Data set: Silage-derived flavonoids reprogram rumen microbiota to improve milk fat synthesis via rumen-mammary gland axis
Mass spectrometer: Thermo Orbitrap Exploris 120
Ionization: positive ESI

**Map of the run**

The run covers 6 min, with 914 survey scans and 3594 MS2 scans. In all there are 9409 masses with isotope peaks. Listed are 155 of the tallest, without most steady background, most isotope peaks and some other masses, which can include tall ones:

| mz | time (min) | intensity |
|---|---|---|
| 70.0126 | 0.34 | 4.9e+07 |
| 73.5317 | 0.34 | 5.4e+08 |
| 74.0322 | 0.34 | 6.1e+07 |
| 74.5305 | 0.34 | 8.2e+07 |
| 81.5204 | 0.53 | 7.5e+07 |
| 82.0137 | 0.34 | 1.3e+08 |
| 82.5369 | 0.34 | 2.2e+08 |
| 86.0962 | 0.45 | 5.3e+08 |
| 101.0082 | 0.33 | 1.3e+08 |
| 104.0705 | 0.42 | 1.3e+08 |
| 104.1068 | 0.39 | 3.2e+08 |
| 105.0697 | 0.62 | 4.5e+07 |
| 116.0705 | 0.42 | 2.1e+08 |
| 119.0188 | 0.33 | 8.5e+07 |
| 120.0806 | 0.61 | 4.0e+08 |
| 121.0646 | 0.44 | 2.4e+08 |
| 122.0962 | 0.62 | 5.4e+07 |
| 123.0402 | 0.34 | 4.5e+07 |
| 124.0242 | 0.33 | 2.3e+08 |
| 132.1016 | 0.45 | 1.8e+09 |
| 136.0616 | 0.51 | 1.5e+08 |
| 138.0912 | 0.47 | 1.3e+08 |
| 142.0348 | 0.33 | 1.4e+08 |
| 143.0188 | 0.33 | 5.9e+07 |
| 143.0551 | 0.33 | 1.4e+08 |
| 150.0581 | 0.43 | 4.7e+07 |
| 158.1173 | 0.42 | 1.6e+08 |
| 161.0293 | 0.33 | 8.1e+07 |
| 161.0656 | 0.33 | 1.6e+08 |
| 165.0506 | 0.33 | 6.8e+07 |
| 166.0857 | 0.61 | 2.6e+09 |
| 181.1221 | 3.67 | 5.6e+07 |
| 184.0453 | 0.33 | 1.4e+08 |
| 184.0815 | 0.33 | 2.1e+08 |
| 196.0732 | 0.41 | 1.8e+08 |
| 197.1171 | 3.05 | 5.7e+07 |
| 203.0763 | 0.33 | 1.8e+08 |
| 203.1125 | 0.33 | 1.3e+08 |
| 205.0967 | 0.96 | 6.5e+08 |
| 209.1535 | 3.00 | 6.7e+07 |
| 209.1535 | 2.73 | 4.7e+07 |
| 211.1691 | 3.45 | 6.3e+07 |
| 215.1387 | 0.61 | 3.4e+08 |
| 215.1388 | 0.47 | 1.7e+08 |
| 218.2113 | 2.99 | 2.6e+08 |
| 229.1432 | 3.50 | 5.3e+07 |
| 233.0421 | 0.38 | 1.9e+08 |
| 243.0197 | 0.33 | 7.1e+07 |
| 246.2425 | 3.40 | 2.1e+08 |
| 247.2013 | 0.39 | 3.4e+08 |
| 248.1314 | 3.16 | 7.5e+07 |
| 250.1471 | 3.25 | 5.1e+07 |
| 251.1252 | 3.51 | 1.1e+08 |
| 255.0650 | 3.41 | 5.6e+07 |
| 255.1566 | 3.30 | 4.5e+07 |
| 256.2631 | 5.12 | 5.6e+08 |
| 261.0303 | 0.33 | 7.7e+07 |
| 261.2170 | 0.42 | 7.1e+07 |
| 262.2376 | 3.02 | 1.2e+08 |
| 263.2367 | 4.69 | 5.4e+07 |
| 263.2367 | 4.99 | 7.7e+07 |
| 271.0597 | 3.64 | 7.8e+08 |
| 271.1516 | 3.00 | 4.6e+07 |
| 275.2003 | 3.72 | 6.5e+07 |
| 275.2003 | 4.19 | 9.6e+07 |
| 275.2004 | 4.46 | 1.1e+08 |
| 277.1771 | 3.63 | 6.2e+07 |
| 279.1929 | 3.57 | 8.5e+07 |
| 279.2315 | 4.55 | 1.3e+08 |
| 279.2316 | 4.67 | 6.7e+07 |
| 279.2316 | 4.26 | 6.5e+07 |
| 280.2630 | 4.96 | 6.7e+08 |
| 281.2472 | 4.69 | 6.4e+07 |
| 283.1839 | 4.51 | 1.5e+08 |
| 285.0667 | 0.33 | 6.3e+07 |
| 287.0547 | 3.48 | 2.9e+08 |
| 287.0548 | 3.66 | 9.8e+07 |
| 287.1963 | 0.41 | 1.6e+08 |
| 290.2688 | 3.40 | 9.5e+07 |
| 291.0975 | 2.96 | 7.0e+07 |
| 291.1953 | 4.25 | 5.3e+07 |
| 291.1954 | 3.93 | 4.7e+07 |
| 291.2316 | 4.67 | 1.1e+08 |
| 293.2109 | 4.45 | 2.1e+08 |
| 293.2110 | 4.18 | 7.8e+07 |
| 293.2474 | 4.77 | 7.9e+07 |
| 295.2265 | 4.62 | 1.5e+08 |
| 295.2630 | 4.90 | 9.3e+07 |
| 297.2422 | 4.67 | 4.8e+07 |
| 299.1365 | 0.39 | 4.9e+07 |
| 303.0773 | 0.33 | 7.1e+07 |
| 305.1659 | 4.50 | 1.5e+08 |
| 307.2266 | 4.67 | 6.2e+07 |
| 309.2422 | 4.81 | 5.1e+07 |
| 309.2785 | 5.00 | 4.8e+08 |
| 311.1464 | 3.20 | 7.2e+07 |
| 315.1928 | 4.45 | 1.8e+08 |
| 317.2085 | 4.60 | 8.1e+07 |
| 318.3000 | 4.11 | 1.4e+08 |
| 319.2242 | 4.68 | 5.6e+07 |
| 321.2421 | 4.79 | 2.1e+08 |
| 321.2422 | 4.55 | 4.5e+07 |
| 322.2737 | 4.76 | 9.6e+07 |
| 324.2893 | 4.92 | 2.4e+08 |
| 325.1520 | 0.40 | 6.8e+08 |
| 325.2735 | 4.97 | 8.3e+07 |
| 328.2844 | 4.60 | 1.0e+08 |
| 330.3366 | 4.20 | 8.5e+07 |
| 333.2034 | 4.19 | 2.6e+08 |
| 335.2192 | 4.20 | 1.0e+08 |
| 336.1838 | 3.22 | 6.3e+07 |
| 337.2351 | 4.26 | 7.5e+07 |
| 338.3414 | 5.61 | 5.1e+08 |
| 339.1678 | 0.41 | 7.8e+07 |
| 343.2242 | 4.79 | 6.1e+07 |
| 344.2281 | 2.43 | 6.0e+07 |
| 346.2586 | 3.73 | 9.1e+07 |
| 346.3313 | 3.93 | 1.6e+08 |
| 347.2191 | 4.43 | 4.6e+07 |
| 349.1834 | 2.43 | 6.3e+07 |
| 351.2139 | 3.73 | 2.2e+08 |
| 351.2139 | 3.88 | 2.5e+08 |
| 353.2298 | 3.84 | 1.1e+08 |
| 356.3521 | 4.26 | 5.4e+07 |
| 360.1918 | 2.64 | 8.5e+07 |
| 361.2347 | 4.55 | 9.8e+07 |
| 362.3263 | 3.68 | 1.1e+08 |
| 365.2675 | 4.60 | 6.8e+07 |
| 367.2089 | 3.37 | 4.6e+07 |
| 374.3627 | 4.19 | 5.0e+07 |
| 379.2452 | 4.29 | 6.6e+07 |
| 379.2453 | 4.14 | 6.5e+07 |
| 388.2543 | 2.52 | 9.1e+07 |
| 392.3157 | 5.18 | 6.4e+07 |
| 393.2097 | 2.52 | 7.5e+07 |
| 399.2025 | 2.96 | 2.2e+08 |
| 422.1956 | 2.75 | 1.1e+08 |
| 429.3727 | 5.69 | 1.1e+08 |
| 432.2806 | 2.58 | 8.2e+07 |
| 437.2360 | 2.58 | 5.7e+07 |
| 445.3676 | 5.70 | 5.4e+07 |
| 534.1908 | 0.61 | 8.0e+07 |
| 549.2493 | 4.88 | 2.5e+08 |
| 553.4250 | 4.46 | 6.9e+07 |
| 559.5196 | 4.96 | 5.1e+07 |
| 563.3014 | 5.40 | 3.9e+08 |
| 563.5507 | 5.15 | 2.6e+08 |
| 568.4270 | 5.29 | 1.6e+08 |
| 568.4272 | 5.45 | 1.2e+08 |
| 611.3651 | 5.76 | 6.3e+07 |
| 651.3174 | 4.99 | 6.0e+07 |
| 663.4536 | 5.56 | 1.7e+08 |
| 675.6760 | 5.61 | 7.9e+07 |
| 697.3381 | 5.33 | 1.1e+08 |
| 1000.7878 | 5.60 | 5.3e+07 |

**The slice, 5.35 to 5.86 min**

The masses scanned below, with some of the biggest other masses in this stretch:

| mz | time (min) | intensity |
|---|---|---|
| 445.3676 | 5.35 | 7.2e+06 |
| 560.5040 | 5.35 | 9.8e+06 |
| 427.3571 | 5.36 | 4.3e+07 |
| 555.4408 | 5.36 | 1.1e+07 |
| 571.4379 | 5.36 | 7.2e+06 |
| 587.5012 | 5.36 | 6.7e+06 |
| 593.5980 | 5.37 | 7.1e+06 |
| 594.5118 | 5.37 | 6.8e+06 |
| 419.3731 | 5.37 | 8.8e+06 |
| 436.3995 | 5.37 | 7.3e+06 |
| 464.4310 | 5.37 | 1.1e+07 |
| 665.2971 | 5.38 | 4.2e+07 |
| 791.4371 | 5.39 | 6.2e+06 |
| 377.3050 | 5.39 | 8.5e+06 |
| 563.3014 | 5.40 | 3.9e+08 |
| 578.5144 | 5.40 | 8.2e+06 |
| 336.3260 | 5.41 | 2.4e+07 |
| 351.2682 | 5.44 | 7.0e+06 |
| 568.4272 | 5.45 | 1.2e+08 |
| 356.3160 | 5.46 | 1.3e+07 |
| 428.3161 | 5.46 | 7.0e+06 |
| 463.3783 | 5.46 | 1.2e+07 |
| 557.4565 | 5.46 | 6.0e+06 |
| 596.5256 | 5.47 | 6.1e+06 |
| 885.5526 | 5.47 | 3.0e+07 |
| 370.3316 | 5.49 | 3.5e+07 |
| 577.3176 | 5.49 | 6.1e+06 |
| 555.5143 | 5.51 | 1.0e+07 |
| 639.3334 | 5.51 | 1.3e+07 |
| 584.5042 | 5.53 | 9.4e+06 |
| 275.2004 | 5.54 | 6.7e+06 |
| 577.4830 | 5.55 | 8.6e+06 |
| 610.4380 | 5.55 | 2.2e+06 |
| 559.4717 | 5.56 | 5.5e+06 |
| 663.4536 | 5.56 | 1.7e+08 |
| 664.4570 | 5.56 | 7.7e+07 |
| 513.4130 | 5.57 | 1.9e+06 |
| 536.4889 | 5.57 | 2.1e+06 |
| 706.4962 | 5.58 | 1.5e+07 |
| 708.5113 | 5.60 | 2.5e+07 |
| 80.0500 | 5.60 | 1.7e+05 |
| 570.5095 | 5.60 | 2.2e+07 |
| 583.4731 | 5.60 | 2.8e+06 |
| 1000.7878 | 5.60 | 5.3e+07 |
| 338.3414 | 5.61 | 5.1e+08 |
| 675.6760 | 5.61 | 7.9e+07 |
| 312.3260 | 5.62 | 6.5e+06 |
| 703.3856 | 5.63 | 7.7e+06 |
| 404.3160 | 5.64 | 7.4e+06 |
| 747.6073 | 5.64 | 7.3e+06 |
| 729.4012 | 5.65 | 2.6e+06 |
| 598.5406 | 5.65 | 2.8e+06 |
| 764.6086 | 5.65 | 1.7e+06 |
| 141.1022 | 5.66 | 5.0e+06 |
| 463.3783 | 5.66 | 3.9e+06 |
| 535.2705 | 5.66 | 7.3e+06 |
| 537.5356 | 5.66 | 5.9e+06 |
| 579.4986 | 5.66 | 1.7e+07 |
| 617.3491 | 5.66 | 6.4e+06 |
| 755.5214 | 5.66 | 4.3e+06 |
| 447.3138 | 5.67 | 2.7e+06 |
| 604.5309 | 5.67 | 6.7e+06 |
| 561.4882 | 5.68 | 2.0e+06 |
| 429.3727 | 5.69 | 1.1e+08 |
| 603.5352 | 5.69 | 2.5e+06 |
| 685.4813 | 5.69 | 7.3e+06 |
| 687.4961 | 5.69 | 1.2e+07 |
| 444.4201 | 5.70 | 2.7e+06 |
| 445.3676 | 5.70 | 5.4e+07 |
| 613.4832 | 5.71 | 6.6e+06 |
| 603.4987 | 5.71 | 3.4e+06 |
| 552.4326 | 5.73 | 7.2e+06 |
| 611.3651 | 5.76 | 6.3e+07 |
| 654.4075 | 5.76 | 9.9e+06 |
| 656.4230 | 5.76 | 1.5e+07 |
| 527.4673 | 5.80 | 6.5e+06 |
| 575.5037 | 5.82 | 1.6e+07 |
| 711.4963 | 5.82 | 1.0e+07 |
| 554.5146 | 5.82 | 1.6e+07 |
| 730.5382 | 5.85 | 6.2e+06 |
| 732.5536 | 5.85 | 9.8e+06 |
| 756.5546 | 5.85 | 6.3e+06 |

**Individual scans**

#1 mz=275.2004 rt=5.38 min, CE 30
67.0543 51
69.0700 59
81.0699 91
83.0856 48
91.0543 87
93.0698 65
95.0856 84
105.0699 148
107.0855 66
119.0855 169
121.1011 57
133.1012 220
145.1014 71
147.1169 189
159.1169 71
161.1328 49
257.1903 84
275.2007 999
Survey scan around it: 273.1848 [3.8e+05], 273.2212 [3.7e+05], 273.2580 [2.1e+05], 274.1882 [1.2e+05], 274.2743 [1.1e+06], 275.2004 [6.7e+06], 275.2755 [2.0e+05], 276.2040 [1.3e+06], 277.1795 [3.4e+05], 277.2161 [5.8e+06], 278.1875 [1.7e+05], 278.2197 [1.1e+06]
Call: Composition C18H27O2+; not identified further.
Fragment ions:
- m/z 67.0543 C5H7+
- m/z 69.0700 C5H9+
- m/z 81.0699 C6H9+ loss of C12H18O2
- m/z 83.0856 C6H11+ loss of C12H16O2
- m/z 91.0543 C7H7+ loss of C11H20O2
- m/z 93.0698 C7H9+ loss of C11H18O2
- m/z 95.0856 C7H11+ loss of C11H16O2
- m/z 105.0699 C8H9+ loss of C10H18O2
- m/z 107.0855 C8H11+ loss of C10H16O2
- m/z 119.0855 C9H11+ loss of C9H16O2
- m/z 121.1011 C9H13+ loss of C9H14O2
- m/z 133.1012 C10H13+ loss of C8H14O2
- m/z 145.1014 C11H13+ loss of C7H14O2
- m/z 147.1169 C11H15+ loss of C7H12O2
- m/z 159.1169 C12H15+ loss of C6H12O2
- m/z 161.1328 C12H17+ loss of C6H10O2
- m/z 257.1903 C18H25O+ loss of H2O
- m/z 275.2007 precursor

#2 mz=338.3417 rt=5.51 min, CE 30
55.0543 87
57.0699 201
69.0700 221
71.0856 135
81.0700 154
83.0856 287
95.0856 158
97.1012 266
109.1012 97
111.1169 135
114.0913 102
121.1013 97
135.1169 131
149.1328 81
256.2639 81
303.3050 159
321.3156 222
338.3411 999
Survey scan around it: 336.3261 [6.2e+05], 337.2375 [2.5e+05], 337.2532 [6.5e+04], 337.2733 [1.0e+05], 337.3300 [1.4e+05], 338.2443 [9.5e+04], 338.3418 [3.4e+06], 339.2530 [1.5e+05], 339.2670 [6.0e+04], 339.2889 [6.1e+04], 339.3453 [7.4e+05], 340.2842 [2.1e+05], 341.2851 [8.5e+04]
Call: Likely formula C22H43NO ([M+H]+, ion C22H44NO+). Class: Fatty Acyls.
Fragment ions:
- m/z 55.0543 C4H7+
- m/z 57.0699 C4H9+
- m/z 69.0700 C5H9+
- m/z 71.0856 C5H11+
- m/z 81.0700 C6H9+
- m/z 83.0856 C6H11+
- m/z 95.0856 C7H11+
- m/z 97.1012 C7H13+
- m/z 109.1012 C8H13+
- m/z 111.1169 C8H15+
- m/z 114.0913 C6H12NO+
- m/z 121.1013 C9H13+
- m/z 135.1169 C10H15+
- m/z 149.1328 C11H17+
- m/z 256.2639 C16H34NO+ loss of C6H10
- m/z 303.3050 C22H39+ loss of H2O + NH3
- m/z 321.3156 C22H41O+ loss of NH3
- m/z 338.3411 precursor

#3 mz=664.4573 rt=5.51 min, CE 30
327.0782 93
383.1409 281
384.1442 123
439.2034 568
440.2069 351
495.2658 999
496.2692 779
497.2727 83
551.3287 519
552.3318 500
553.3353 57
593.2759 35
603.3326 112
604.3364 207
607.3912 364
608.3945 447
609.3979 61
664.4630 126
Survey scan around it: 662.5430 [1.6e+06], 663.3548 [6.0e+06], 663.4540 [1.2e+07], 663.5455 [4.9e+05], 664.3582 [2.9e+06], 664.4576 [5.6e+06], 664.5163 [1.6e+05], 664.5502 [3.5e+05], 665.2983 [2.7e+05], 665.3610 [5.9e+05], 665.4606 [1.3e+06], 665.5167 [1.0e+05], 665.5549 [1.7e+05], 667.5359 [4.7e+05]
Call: Likely formula C42H63O4P ([M+H]+, ion C42H64O4P+). The selected precursor is its M+1 isotope peak.

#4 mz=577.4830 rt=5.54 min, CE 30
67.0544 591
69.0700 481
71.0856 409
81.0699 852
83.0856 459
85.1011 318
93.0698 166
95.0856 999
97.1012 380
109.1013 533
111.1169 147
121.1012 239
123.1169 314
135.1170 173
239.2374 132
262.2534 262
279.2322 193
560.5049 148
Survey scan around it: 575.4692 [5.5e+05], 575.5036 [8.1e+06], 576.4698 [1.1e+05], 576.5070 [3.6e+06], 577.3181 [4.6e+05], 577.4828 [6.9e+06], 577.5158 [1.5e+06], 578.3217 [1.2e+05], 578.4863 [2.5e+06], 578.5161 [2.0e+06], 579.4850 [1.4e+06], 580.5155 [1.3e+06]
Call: Best ion formula, uncertain: C36H65O5+. Another ion of the same compound would help confirm this.
Fragment ions:
- m/z 67.0544 C5H7+
- m/z 69.0700 C5H9+
- m/z 71.0856 C5H11+
- m/z 81.0699 C6H9+
- m/z 83.0856 C6H11+
- m/z 85.1011 C6H13+
- m/z 93.0698 C7H9+
- m/z 95.0856 C7H11+
- m/z 97.1012 C7H13+
- m/z 109.1013 C8H13+
- m/z 111.1169 C8H15+
- m/z 121.1012 C9H13+
- m/z 123.1169 C9H15+
- m/z 135.1170 C10H15+
- m/z 239.2374 C16H31O+
- m/z 279.2322 C18H31O2+

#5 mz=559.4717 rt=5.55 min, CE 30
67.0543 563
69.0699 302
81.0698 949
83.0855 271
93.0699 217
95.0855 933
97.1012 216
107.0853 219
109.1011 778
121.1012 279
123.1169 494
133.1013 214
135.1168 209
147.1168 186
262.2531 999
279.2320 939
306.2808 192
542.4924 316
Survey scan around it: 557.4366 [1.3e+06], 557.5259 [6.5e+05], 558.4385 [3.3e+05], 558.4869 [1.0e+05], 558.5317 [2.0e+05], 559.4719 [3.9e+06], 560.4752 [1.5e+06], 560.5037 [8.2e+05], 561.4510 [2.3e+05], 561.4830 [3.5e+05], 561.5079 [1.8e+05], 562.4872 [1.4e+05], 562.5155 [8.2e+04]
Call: Best ion formula, uncertain: C36H63O4+.
Fragment ions:
- m/z 67.0543 C5H7+
- m/z 69.0699 C5H9+
- m/z 81.0698 C6H9+
- m/z 83.0855 C6H11+
- m/z 93.0699 C7H9+
- m/z 95.0855 C7H11+
- m/z 97.1012 C7H13+
- m/z 107.0853 C8H11+
- m/z 109.1011 C8H13+
- m/z 121.1012 C9H13+
- m/z 123.1169 C9H15+
- m/z 133.1013 C10H13+
- m/z 135.1168 C10H15+
- m/z 147.1168 C11H15+
- m/z 279.2320 C18H31O2+

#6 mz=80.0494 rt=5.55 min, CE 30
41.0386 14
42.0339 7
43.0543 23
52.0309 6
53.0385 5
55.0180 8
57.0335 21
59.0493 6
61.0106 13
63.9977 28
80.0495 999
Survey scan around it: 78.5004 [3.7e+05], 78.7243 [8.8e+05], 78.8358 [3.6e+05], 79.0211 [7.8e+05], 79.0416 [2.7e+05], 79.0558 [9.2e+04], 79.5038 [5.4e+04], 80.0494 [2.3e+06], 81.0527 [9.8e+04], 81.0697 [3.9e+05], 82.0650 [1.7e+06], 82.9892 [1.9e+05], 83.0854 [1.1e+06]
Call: Best ion formula, uncertain: C5H6N+.

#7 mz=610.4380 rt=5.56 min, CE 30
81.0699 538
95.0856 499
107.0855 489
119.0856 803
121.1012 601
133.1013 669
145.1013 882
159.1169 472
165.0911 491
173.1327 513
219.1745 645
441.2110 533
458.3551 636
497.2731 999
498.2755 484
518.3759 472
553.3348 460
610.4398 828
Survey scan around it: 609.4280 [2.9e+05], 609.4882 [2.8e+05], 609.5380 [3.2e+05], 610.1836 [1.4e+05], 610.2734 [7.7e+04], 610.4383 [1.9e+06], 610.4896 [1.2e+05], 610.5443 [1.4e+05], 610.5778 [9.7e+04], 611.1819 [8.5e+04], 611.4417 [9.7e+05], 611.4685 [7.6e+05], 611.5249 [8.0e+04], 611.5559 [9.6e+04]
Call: Fragments with one fitting formula: 173.1327 C13H17+, 159.1169 C12H15+, 145.1013 C11H13+, 133.1013 C10H13+, 121.1012 C9H13+, 119.0856 C9H11+, 107.0855 C8H11+, 95.0856 C7H11+, 81.0699 C6H9+. No confident formula. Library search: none.

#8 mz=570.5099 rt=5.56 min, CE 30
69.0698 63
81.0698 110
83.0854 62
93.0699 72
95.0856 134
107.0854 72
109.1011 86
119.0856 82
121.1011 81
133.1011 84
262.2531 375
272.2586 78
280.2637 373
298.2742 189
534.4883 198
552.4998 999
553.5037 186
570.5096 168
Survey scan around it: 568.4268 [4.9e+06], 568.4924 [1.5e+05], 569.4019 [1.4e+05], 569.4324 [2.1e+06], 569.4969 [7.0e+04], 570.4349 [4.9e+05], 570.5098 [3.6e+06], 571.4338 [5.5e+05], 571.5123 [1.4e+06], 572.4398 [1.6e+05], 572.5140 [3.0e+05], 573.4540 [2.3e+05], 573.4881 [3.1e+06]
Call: Likely formula C34H67NO5 ([M+H]+, ion C34H68NO5+).
Fragment ions:
- m/z 69.0698 C5H9+
- m/z 81.0698 C6H9+
- m/z 83.0854 C6H11+
- m/z 93.0699 C7H9+
- m/z 95.0856 C7H11+
- m/z 107.0854 C8H11+
- m/z 109.1011 C8H13+
- m/z 119.0856 C9H11+
- m/z 121.1011 C9H13+
- m/z 133.1011 C10H13+
- m/z 262.2531 C18H32N+
- m/z 272.2586 C16H34NO2+
- m/z 280.2637 C18H34NO+
- m/z 298.2742 C18H36NO2+
- m/z 534.4883 C34H64NO3+ loss of 2 H2O
- m/z 552.4998 C34H66NO4+ loss of H2O
- m/z 570.5096 precursor

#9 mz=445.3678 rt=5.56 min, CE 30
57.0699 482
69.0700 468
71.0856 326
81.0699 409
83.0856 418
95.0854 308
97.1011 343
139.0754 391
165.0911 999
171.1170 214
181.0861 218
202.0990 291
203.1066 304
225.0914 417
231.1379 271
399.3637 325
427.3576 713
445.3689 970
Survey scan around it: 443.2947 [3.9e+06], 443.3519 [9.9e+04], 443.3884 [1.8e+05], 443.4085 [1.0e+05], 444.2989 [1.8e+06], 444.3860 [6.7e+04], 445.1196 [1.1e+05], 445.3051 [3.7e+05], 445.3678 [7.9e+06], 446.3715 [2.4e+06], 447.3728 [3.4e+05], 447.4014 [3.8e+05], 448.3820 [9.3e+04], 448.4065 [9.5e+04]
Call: Composition C29H49O3+; not identified further. This scan alone may not settle the call.
Fragment ions:
- m/z 57.0699 C4H9+
- m/z 69.0700 C5H9+
- m/z 71.0856 C5H11+
- m/z 81.0699 C6H9+
- m/z 83.0856 C6H11+
- m/z 95.0854 C7H11+
- m/z 97.1011 C7H13+
- m/z 139.0754 C8H11O2+
- m/z 165.0911 C10H13O2+
- m/z 171.1170 C13H15+
- m/z 181.0861 C10H13O3+
- m/z 202.0990 C13H14O2+•
- m/z 203.1066 C13H15O2+
- m/z 231.1379 C15H19O2+
- m/z 399.3637 C28H47O+ loss of CH2O2
- m/z 427.3576 C29H47O2+ loss of H2O
- m/z 445.3689 precursor

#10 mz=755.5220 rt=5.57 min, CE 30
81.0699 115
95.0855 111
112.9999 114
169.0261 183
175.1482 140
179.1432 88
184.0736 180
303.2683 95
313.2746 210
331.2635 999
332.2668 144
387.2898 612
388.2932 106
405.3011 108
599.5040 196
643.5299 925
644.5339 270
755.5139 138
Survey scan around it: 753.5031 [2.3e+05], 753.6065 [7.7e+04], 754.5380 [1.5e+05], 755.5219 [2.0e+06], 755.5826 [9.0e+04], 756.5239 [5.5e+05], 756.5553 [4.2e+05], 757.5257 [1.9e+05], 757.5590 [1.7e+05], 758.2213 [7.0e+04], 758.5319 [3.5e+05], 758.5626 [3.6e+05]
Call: Fragments with one fitting formula: 95.0855 C7H11+, 81.0699 C6H9+. No confident formula. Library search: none.

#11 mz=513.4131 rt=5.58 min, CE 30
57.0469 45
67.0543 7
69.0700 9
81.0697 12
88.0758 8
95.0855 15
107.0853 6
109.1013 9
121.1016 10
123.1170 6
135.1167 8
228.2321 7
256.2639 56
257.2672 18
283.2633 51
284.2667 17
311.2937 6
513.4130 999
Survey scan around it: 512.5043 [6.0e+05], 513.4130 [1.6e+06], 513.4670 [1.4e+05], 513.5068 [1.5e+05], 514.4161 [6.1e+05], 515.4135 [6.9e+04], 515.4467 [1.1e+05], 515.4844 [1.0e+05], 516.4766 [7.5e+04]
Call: Composition C28H58NaO6+; not identified further. Another ion of the same compound would help confirm this.

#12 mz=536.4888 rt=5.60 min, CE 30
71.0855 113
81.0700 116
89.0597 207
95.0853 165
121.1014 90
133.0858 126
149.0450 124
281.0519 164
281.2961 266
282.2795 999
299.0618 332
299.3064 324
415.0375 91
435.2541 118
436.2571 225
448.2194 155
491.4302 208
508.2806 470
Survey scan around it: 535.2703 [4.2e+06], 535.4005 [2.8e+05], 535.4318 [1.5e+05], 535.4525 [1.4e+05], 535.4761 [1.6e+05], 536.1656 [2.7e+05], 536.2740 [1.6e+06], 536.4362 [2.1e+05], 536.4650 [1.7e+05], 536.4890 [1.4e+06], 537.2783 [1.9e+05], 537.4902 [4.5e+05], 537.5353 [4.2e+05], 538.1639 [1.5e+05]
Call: Fragments with one fitting formula: 133.0858 C6H13O3+, 121.1014 C9H13+, 95.0853 C7H11+, 89.0597 C4H9O2+, 81.0700 C6H9+, 71.0855 C5H11+. No confident formula. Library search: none. The spectrum may be mixed.

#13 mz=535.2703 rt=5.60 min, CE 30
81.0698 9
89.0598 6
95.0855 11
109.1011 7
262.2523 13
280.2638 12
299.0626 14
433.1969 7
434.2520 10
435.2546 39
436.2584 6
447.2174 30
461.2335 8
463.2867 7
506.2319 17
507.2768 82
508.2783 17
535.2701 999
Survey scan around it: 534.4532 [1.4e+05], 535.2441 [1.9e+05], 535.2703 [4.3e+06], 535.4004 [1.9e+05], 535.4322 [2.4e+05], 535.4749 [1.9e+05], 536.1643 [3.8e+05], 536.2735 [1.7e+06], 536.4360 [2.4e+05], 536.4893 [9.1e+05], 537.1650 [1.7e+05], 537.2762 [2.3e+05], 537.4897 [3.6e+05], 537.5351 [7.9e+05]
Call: Mass differences fit CO to 507.2768. Fragments with one fitting formula: 109.1011 C8H13+, 95.0855 C7H11+, 89.0598 C4H9O2+, 81.0698 C6H9+. No confident formula. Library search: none.

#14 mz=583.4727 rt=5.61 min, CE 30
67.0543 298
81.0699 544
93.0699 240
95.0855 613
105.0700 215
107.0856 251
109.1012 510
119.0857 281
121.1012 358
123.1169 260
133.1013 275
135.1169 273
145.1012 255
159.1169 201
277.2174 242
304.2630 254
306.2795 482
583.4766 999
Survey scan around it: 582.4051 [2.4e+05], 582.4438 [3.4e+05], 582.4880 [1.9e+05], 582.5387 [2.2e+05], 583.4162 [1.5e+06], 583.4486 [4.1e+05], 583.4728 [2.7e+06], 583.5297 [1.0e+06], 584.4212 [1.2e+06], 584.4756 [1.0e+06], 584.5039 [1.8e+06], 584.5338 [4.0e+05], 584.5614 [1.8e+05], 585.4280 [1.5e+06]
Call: Fragments with one fitting formula: 159.1169 C12H15+, 145.1012 C11H13+, 135.1169 C10H15+, 133.1013 C10H13+, 123.1169 C9H15+, 121.1012 C9H13+, 119.0857 C9H11+, 109.1012 C8H13+, 107.0856 C8H11+, 105.0700 C8H9+, 95.0855 C7H11+, 93.0699 C7H9+, 81.0699 C6H9+, 67.0543 C5H7+. No confident formula. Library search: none. The spectrum may be mixed.

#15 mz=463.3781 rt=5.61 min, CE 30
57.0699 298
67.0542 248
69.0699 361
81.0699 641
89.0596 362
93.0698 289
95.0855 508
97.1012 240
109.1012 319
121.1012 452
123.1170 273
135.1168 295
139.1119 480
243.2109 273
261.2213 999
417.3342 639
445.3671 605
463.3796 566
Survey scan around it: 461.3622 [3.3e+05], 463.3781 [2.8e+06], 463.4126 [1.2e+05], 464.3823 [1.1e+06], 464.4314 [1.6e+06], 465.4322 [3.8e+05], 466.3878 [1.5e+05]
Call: Likely formula C29H50O4 ([M+H]+, ion C29H51O4+).
Fragment ions:
- m/z 57.0699 C4H9+
- m/z 67.0542 C5H7+
- m/z 69.0699 C5H9+
- m/z 81.0699 C6H9+
- m/z 93.0698 C7H9+
- m/z 95.0855 C7H11+
- m/z 97.1012 C7H13+
- m/z 109.1012 C8H13+
- m/z 121.1012 C9H13+
- m/z 123.1170 C9H15+
- m/z 135.1168 C10H15+
- m/z 139.1119 C9H15O+
- m/z 243.2109 C18H27+
- m/z 261.2213 C18H29O+
- m/z 445.3671 C29H49O3+ loss of H2O
- m/z 463.3796 precursor

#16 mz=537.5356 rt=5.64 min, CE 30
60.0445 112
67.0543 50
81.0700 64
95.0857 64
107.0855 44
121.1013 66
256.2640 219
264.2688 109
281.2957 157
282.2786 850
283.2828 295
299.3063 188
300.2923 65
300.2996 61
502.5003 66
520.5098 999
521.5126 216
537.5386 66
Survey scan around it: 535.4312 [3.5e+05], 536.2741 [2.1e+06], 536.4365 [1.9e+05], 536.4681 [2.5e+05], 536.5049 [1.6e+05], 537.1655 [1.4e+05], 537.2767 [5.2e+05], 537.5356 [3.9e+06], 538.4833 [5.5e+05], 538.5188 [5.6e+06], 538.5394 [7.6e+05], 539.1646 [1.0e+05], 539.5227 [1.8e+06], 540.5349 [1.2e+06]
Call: Likely formula C34H68N2O2 ([M+H]+, ion C34H69N2O2+). This scan alone may not settle the call.
Ranked candidates for C34H68N2O2 [M+H]+:
- N-(2-aminoethyl)-N-hexadecanoylhexadecanamide, CCCCCCCCCCCCCCCC(=O)N(CCN)C(=O)CCCCCCCCCCCCCCC: 0.32
- 18-(hexadecanoylamino)octadecanamide, CCCCCCCCCCCCCCCC(=O)NCCCCCCCCCCCCCCCCCC(N)=O: 0.06
- something else: 0.62
Fragment ions:
- m/z 60.0445 C2H6NO+
- m/z 67.0543 C5H7+
- m/z 81.0700 C6H9+
- m/z 95.0857 C7H11+
- m/z 107.0855 C8H11+
- m/z 121.1013 C9H13+
- m/z 256.2640 C16H34NO+
- m/z 264.2688 C18H34N+
- m/z 281.2957 C18H37N2+
- m/z 282.2786 C18H36NO+
- m/z 299.3063 C18H39N2O+
- m/z 502.5003 C34H64NO+ loss of H2O + NH3
- m/z 520.5098 C34H66NO2+ loss of NH3
- m/z 537.5386 precursor

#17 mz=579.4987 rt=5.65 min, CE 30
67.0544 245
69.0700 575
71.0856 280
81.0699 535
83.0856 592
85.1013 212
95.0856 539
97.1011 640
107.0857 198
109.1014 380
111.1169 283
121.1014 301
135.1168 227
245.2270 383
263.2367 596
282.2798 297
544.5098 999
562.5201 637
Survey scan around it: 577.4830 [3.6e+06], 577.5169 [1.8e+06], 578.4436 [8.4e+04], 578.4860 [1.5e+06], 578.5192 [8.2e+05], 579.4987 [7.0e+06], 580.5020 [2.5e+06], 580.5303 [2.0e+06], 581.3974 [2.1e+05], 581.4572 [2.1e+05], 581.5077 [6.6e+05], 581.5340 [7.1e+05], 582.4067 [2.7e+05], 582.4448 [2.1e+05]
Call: Fragments with one fitting formula: 135.1168 C10H15+, 121.1014 C9H13+, 111.1169 C8H15+, 109.1014 C8H13+, 107.0857 C8H11+, 97.1011 C7H13+, 95.0856 C7H11+, 85.1013 C6H13+, 83.0856 C6H11+, 81.0699 C6H9+, 71.0856 C5H11+, 69.0700 C5H9+, 67.0544 C5H7+. No confident formula. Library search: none.

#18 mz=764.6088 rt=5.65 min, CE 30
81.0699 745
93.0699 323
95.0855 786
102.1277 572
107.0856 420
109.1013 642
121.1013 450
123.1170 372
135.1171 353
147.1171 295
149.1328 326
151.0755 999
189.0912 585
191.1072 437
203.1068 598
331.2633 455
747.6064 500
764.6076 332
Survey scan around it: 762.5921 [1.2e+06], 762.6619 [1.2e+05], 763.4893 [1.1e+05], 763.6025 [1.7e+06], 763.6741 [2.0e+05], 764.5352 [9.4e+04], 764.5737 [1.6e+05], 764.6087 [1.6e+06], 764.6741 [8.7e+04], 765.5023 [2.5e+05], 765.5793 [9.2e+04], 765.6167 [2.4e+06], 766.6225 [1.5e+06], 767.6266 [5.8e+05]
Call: Fragments with one fitting formula: 149.1328 C11H17+, 147.1171 C11H15+, 135.1171 C10H15+, 123.1170 C9H15+, 121.1013 C9H13+, 109.1013 C8H13+, 107.0856 C8H11+, 102.1277 C6H16N+, 95.0855 C7H11+, 93.0699 C7H9+, 81.0699 C6H9+. No confident formula. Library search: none.

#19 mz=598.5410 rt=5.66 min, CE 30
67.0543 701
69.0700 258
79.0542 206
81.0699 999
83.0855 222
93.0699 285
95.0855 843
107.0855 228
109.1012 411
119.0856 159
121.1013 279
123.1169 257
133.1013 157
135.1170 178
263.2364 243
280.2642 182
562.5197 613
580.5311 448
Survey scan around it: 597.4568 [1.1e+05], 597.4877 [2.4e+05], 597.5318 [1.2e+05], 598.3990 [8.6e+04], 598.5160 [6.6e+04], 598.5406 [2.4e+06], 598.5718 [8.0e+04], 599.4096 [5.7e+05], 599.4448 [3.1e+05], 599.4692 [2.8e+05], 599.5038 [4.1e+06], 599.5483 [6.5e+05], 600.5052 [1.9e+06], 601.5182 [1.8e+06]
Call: A weak lead: Cer 36:1;O4, C36H71NO5, [M+H]+.
Fragment ions:
- m/z 67.0543 C5H7+
- m/z 69.0700 C5H9+
- m/z 79.0542 C6H7+
- m/z 81.0699 C6H9+
- m/z 83.0855 C6H11+
- m/z 93.0699 C7H9+
- m/z 95.0855 C7H11+
- m/z 107.0855 C8H11+
- m/z 109.1012 C8H13+
- m/z 119.0856 C9H11+
- m/z 121.1013 C9H13+
- m/z 123.1169 C9H15+
- m/z 133.1013 C10H13+
- m/z 135.1170 C10H15+
- m/z 263.2364 C18H31O+
- m/z 280.2642 C18H34NO+
- m/z 562.5197 C36H68NO3+ loss of 2 H2O
- m/z 580.5311 C36H70NO4+ loss of H2O

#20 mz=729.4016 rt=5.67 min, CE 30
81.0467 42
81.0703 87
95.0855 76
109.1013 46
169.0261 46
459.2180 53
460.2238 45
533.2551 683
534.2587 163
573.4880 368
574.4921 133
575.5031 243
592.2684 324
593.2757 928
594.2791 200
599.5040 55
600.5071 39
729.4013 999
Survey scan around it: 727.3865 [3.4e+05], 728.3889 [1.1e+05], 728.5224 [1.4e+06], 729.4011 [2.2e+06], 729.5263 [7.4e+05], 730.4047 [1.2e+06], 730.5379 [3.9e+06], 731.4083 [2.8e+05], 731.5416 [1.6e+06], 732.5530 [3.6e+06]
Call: Fragments with one fitting formula: 95.0855 C7H11+, 81.0703 C6H9+. No confident formula. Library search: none.

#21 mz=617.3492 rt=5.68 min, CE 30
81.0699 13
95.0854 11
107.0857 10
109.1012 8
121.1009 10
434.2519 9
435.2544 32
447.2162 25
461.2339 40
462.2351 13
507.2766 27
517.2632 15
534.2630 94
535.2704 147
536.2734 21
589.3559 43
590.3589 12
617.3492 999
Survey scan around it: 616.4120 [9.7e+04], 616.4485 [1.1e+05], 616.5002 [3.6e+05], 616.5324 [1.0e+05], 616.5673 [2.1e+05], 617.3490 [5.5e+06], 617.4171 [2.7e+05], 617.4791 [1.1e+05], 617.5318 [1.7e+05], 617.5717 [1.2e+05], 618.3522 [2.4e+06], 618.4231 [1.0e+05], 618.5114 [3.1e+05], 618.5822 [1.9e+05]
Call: Mass differences fit CO to 589.3559. Fragments with one fitting formula: 121.1009 C9H13+, 109.1012 C8H13+, 107.0857 C8H11+, 95.0854 C7H11+, 81.0699 C6H9+. No confident formula. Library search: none.

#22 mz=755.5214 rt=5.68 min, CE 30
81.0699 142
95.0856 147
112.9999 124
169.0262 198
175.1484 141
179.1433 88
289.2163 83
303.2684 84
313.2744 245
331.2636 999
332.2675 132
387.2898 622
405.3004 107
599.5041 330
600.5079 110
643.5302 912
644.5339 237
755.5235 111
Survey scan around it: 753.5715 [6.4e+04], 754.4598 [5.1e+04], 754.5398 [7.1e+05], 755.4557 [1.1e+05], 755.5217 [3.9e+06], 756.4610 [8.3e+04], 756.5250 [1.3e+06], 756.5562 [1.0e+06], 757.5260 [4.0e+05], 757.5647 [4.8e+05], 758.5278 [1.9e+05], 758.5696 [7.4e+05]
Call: Fragments with one fitting formula: 95.0856 C7H11+, 81.0699 C6H9+. No confident formula. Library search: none.

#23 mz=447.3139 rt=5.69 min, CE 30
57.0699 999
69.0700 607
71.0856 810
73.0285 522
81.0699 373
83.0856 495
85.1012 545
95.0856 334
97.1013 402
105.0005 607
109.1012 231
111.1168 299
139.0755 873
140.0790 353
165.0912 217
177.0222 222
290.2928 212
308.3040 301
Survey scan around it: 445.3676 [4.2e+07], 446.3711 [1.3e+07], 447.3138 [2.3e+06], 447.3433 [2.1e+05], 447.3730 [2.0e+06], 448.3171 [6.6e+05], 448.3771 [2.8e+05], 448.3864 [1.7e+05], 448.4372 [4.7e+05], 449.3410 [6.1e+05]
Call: Fragments with one fitting formula: 165.0912 C10H13O2+, 139.0755 C8H11O2+, 111.1168 C8H15+, 109.1012 C8H13+, 97.1013 C7H13+, 95.0856 C7H11+, 85.1012 C6H13+, 83.0856 C6H11+, 81.0699 C6H9+, 73.0285 C3H5O2+, 71.0856 C5H11+, 69.0700 C5H9+, 57.0699 C4H9+. Candidate ion formulas, none certain: C24H47O5S+ 0.26. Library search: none.

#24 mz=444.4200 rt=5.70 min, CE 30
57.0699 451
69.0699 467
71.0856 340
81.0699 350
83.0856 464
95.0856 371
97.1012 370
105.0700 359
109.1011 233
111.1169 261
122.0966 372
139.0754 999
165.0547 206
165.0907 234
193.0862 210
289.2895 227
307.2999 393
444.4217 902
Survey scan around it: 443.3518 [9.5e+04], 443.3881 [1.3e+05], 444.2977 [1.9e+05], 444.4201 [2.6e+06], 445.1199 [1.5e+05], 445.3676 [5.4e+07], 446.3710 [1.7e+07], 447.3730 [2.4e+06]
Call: Best ion formula, uncertain: C30H54NO+. Another ion of the same compound would help confirm this.
Fragment ions:
- m/z 57.0699 C4H9+
- m/z 69.0699 C5H9+
- m/z 71.0856 C5H11+
- m/z 81.0699 C6H9+
- m/z 83.0856 C6H11+
- m/z 95.0856 C7H11+
- m/z 97.1012 C7H13+
- m/z 105.0700 C8H9+
- m/z 109.1011 C8H13+
- m/z 111.1169 C8H15+
- m/z 289.2895 C21H37+ loss of C9H17NO
- m/z 307.2999 C21H39O+ loss of C9H15N
- m/z 444.4217 precursor

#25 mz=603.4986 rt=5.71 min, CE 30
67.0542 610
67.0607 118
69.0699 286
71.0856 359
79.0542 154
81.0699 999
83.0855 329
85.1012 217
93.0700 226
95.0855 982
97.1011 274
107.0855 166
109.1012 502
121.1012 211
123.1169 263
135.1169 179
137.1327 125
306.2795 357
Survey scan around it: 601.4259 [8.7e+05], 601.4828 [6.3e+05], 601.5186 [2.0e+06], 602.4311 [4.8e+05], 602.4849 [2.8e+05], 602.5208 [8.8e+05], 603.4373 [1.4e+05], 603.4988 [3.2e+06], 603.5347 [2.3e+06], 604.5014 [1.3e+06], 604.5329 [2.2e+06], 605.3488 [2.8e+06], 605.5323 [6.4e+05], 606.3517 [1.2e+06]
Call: Candidate ion formulas, none certain: C38H67O5+ 0.87. Top candidate: [M+H]+ of C38H66O5. Assuming C38H67O5+: assigned product ions: 137.1327 C10H17+, 135.1169 C10H15+, 123.1169 C9H15+, 121.1012 C9H13+, 109.1012 C8H13+, 107.0855 C8H11+, 97.1011 C7H13+, 95.0855 C7H11+, 93.0700 C7H9+, 85.1012 C6H13+, 83.0855 C6H11+, 81.0699 C6H9+, 79.0542 C6H7+, 71.0856 C5H11+, 69.0699 C5H9+, 67.0542 C5H7+. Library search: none.

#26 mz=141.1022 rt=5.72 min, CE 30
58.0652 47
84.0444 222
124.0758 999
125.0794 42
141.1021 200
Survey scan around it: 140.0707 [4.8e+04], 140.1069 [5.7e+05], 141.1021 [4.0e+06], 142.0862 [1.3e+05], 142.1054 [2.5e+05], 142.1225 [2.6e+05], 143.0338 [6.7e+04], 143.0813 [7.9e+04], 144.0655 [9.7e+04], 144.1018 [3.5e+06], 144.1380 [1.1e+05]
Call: Composition C7H13N2O+; not identified further.
Fragment ions:
- m/z 58.0652 C3H8N+ loss of C4H5NO
- m/z 84.0444 C4H6NO+ loss of C3H7N
- m/z 124.0758 C7H10NO+ loss of NH3
- m/z 141.1021 precursor

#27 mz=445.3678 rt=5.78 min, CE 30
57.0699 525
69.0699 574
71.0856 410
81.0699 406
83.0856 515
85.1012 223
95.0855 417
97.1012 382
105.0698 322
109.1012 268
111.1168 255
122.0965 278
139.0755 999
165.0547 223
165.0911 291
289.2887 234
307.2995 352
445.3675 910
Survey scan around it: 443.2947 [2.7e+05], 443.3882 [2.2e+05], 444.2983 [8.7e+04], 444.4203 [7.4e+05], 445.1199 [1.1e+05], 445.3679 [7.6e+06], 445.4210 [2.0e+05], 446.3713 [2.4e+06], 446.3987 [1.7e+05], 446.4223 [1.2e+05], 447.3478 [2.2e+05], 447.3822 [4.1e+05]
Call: Composition C29H49O3+; not identified further.
Fragment ions:
- m/z 57.0699 C4H9+
- m/z 69.0699 C5H9+
- m/z 71.0856 C5H11+
- m/z 81.0699 C6H9+
- m/z 83.0856 C6H11+
- m/z 85.1012 C6H13+
- m/z 95.0855 C7H11+
- m/z 97.1012 C7H13+
- m/z 105.0698 C8H9+
- m/z 109.1012 C8H13+
- m/z 111.1168 C8H15+
- m/z 139.0755 C8H11O2+
- m/z 165.0547 C9H9O3+
- m/z 165.0911 C10H13O2+
- m/z 289.2887 C21H37+ loss of C8H12O3
- m/z 307.2995 C21H39O+ loss of C8H10O2
- m/z 445.3675 precursor

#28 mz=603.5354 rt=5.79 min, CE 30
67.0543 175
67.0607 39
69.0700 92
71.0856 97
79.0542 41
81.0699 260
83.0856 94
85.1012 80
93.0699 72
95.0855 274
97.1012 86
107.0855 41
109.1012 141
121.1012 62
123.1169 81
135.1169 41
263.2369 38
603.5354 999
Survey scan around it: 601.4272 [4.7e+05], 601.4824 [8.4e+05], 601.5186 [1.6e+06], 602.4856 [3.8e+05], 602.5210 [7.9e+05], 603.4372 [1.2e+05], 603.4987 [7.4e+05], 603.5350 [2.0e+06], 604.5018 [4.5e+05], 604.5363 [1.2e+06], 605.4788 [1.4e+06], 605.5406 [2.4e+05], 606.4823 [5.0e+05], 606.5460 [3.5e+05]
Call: Best ion formula, uncertain: C39H71O4+.
Fragment ions:
- m/z 67.0543 C5H7+
- m/z 69.0700 C5H9+
- m/z 71.0856 C5H11+
- m/z 79.0542 C6H7+
- m/z 81.0699 C6H9+
- m/z 83.0856 C6H11+
- m/z 85.1012 C6H13+
- m/z 93.0699 C7H9+
- m/z 95.0855 C7H11+
- m/z 97.1012 C7H13+
- m/z 107.0855 C8H11+
- m/z 109.1012 C8H13+
- m/z 121.1012 C9H13+
- m/z 123.1169 C9H15+
- m/z 135.1169 C10H15+
- m/z 263.2369 C18H31O+
- m/z 603.5354 precursor

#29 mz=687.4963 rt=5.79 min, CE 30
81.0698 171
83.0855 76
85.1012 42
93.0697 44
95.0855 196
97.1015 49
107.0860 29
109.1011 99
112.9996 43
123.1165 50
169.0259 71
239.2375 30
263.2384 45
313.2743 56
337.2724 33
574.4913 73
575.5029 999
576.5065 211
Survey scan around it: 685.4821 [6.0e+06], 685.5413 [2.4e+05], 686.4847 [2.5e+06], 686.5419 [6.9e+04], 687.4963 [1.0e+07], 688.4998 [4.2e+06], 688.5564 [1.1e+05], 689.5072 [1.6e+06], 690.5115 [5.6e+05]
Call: Likely formula C38H71O8P ([M+H]+, ion C38H72O8P+).
Fragment ions:
- m/z 81.0698 C6H9+
- m/z 83.0855 C6H11+
- m/z 85.1012 C6H13+
- m/z 93.0697 C7H9+
- m/z 95.0855 C7H11+
- m/z 97.1015 C7H13+
- m/z 109.1011 C8H13+
- m/z 112.9996 CH6O4P+
- m/z 123.1165 C9H15+
- m/z 169.0259 C4H10O5P+
- m/z 313.2743 C19H37O3+
- m/z 575.5029 C37H67O4+ loss of CH5O4P

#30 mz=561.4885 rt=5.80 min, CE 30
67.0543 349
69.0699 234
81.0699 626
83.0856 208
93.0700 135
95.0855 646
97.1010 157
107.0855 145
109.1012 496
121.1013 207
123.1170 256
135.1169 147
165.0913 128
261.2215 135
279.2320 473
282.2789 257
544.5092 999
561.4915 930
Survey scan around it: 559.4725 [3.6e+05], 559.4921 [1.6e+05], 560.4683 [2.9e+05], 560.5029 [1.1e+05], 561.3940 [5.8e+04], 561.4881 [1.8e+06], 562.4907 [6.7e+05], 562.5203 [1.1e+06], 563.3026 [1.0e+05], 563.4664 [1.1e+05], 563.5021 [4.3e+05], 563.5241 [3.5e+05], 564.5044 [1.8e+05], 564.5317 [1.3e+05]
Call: Fragments with one fitting formula: 165.0913 C10H13O2+, 135.1169 C10H15+, 123.1170 C9H15+, 121.1013 C9H13+, 109.1012 C8H13+, 107.0855 C8H11+, 97.1010 C7H13+, 95.0855 C7H11+, 93.0700 C7H9+, 83.0856 C6H11+, 81.0699 C6H9+, 69.0699 C5H9+, 67.0543 C5H7+. No confident formula. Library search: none.

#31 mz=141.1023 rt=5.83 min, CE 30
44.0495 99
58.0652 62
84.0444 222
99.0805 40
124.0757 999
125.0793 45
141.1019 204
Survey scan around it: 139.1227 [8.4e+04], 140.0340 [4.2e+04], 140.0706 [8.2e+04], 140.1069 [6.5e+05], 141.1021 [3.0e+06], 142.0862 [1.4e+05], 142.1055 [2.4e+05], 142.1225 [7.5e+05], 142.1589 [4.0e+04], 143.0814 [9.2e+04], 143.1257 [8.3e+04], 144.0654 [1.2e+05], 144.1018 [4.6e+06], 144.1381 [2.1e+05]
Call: Composition C7H13N2O+; not identified further.
Fragment ions:
- m/z 44.0495 C2H6N+ loss of C5H7NO
- m/z 58.0652 C3H8N+ loss of C4H5NO
- m/z 84.0444 C4H6NO+ loss of C3H7N
- m/z 124.0757 C7H10NO+ loss of NH3
- m/z 141.1019 precursor

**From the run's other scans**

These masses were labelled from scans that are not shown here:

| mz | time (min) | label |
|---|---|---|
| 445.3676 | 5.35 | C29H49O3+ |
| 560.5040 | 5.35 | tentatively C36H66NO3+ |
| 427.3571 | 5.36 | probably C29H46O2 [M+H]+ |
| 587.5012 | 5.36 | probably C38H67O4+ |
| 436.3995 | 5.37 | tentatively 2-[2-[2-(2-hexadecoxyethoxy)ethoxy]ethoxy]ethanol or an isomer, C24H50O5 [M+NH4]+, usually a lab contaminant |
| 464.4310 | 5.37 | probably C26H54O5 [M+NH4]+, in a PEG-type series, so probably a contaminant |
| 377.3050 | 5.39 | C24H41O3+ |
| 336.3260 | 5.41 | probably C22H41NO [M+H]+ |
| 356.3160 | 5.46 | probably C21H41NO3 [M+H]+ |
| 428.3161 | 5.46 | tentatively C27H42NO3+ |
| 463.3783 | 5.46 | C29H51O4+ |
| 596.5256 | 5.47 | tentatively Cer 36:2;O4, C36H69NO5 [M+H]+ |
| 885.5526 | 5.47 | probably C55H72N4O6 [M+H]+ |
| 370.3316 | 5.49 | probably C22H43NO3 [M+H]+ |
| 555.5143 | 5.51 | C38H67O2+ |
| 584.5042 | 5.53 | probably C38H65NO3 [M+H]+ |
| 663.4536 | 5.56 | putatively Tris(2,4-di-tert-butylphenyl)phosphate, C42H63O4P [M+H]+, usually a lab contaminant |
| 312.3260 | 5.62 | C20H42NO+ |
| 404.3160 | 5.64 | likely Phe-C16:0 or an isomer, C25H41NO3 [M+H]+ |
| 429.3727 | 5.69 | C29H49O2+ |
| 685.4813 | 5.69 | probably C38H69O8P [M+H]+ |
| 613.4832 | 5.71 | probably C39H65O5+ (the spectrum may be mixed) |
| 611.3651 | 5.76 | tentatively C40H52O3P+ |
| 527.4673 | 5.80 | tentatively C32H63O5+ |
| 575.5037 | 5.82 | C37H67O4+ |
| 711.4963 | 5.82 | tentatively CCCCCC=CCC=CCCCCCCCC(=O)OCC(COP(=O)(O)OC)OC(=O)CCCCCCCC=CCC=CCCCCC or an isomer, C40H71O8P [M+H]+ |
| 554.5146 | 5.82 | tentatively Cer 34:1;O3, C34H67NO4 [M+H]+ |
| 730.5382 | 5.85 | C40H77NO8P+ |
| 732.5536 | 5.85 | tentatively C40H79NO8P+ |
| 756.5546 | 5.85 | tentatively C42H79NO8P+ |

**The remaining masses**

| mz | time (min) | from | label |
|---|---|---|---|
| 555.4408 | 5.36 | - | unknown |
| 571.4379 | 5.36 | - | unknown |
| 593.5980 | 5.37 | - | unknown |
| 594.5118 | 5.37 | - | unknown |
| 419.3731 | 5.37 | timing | probably [M+H]+ of the molecule that gives 436.3995 (C24H50O5), usually a lab contaminant |
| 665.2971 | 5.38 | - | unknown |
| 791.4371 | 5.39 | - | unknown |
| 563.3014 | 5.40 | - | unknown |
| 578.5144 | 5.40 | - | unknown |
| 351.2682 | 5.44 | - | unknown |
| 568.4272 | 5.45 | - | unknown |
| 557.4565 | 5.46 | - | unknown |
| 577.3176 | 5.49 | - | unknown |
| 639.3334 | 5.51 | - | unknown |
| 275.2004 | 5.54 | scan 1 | C18H27O2+ |
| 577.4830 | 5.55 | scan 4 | tentatively C36H65O5+ |
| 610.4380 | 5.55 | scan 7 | unknown |
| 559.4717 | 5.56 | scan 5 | tentatively C36H63O4+ |
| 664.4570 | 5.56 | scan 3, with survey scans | probably an isotope peak of 663.4536 |
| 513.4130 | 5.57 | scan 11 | probably C28H58NaO6+ |
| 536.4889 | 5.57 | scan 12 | unknown |
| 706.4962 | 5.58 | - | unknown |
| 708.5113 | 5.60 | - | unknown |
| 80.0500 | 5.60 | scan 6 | tentatively C5H6N+ |
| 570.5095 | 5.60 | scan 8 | probably C34H67NO5 [M+H]+ |
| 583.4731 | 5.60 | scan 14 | unknown |
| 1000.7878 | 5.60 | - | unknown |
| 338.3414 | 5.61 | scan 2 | probably C22H43NO [M+H]+ |
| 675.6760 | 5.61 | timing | probably [2M+H]+ of the molecule that gives 338.3414 (C22H43NO) |
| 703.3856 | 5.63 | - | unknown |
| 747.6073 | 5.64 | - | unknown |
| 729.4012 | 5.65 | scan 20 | unknown |
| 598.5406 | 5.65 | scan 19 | tentatively Cer 36:1;O4, C36H71NO5 [M+H]+ |
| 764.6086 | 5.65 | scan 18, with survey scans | probably an isotope peak of 763.6019 |
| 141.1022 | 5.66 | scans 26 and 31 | C7H13N2O+ |
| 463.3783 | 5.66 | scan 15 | probably C29H50O4 [M+H]+ |
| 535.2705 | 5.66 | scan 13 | unknown |
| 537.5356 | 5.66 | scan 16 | probably C34H68N2O2 [M+H]+ |
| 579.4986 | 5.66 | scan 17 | unknown |
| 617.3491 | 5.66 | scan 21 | unknown |
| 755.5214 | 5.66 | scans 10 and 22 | unknown |
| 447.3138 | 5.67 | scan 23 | unknown |
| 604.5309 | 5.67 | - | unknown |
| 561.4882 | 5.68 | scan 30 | unknown |
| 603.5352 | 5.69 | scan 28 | tentatively C39H71O4+ |
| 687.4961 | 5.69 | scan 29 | probably C38H71O8P [M+H]+ |
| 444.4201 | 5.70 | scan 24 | tentatively C30H54NO+ |
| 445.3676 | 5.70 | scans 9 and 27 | probably C29H49O3+ |
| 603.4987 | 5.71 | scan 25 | unknown |
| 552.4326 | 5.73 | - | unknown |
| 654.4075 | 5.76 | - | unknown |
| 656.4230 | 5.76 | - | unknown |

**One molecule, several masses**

- At 5.37 min, 2 masses probably come from one molecule, tentatively 2-[2-[2-(2-hexadecoxyethoxy)ethoxy]ethoxy]ethanol or an isomer (C24H50O5), usually a lab contaminant: 436.3995 [M+NH4]+ and 419.3731 [M+H]+.
- At 5.61 min, 2 masses probably come from one molecule, C22H43NO: 338.3414 [M+H]+ and 675.6760 [2M+H]+.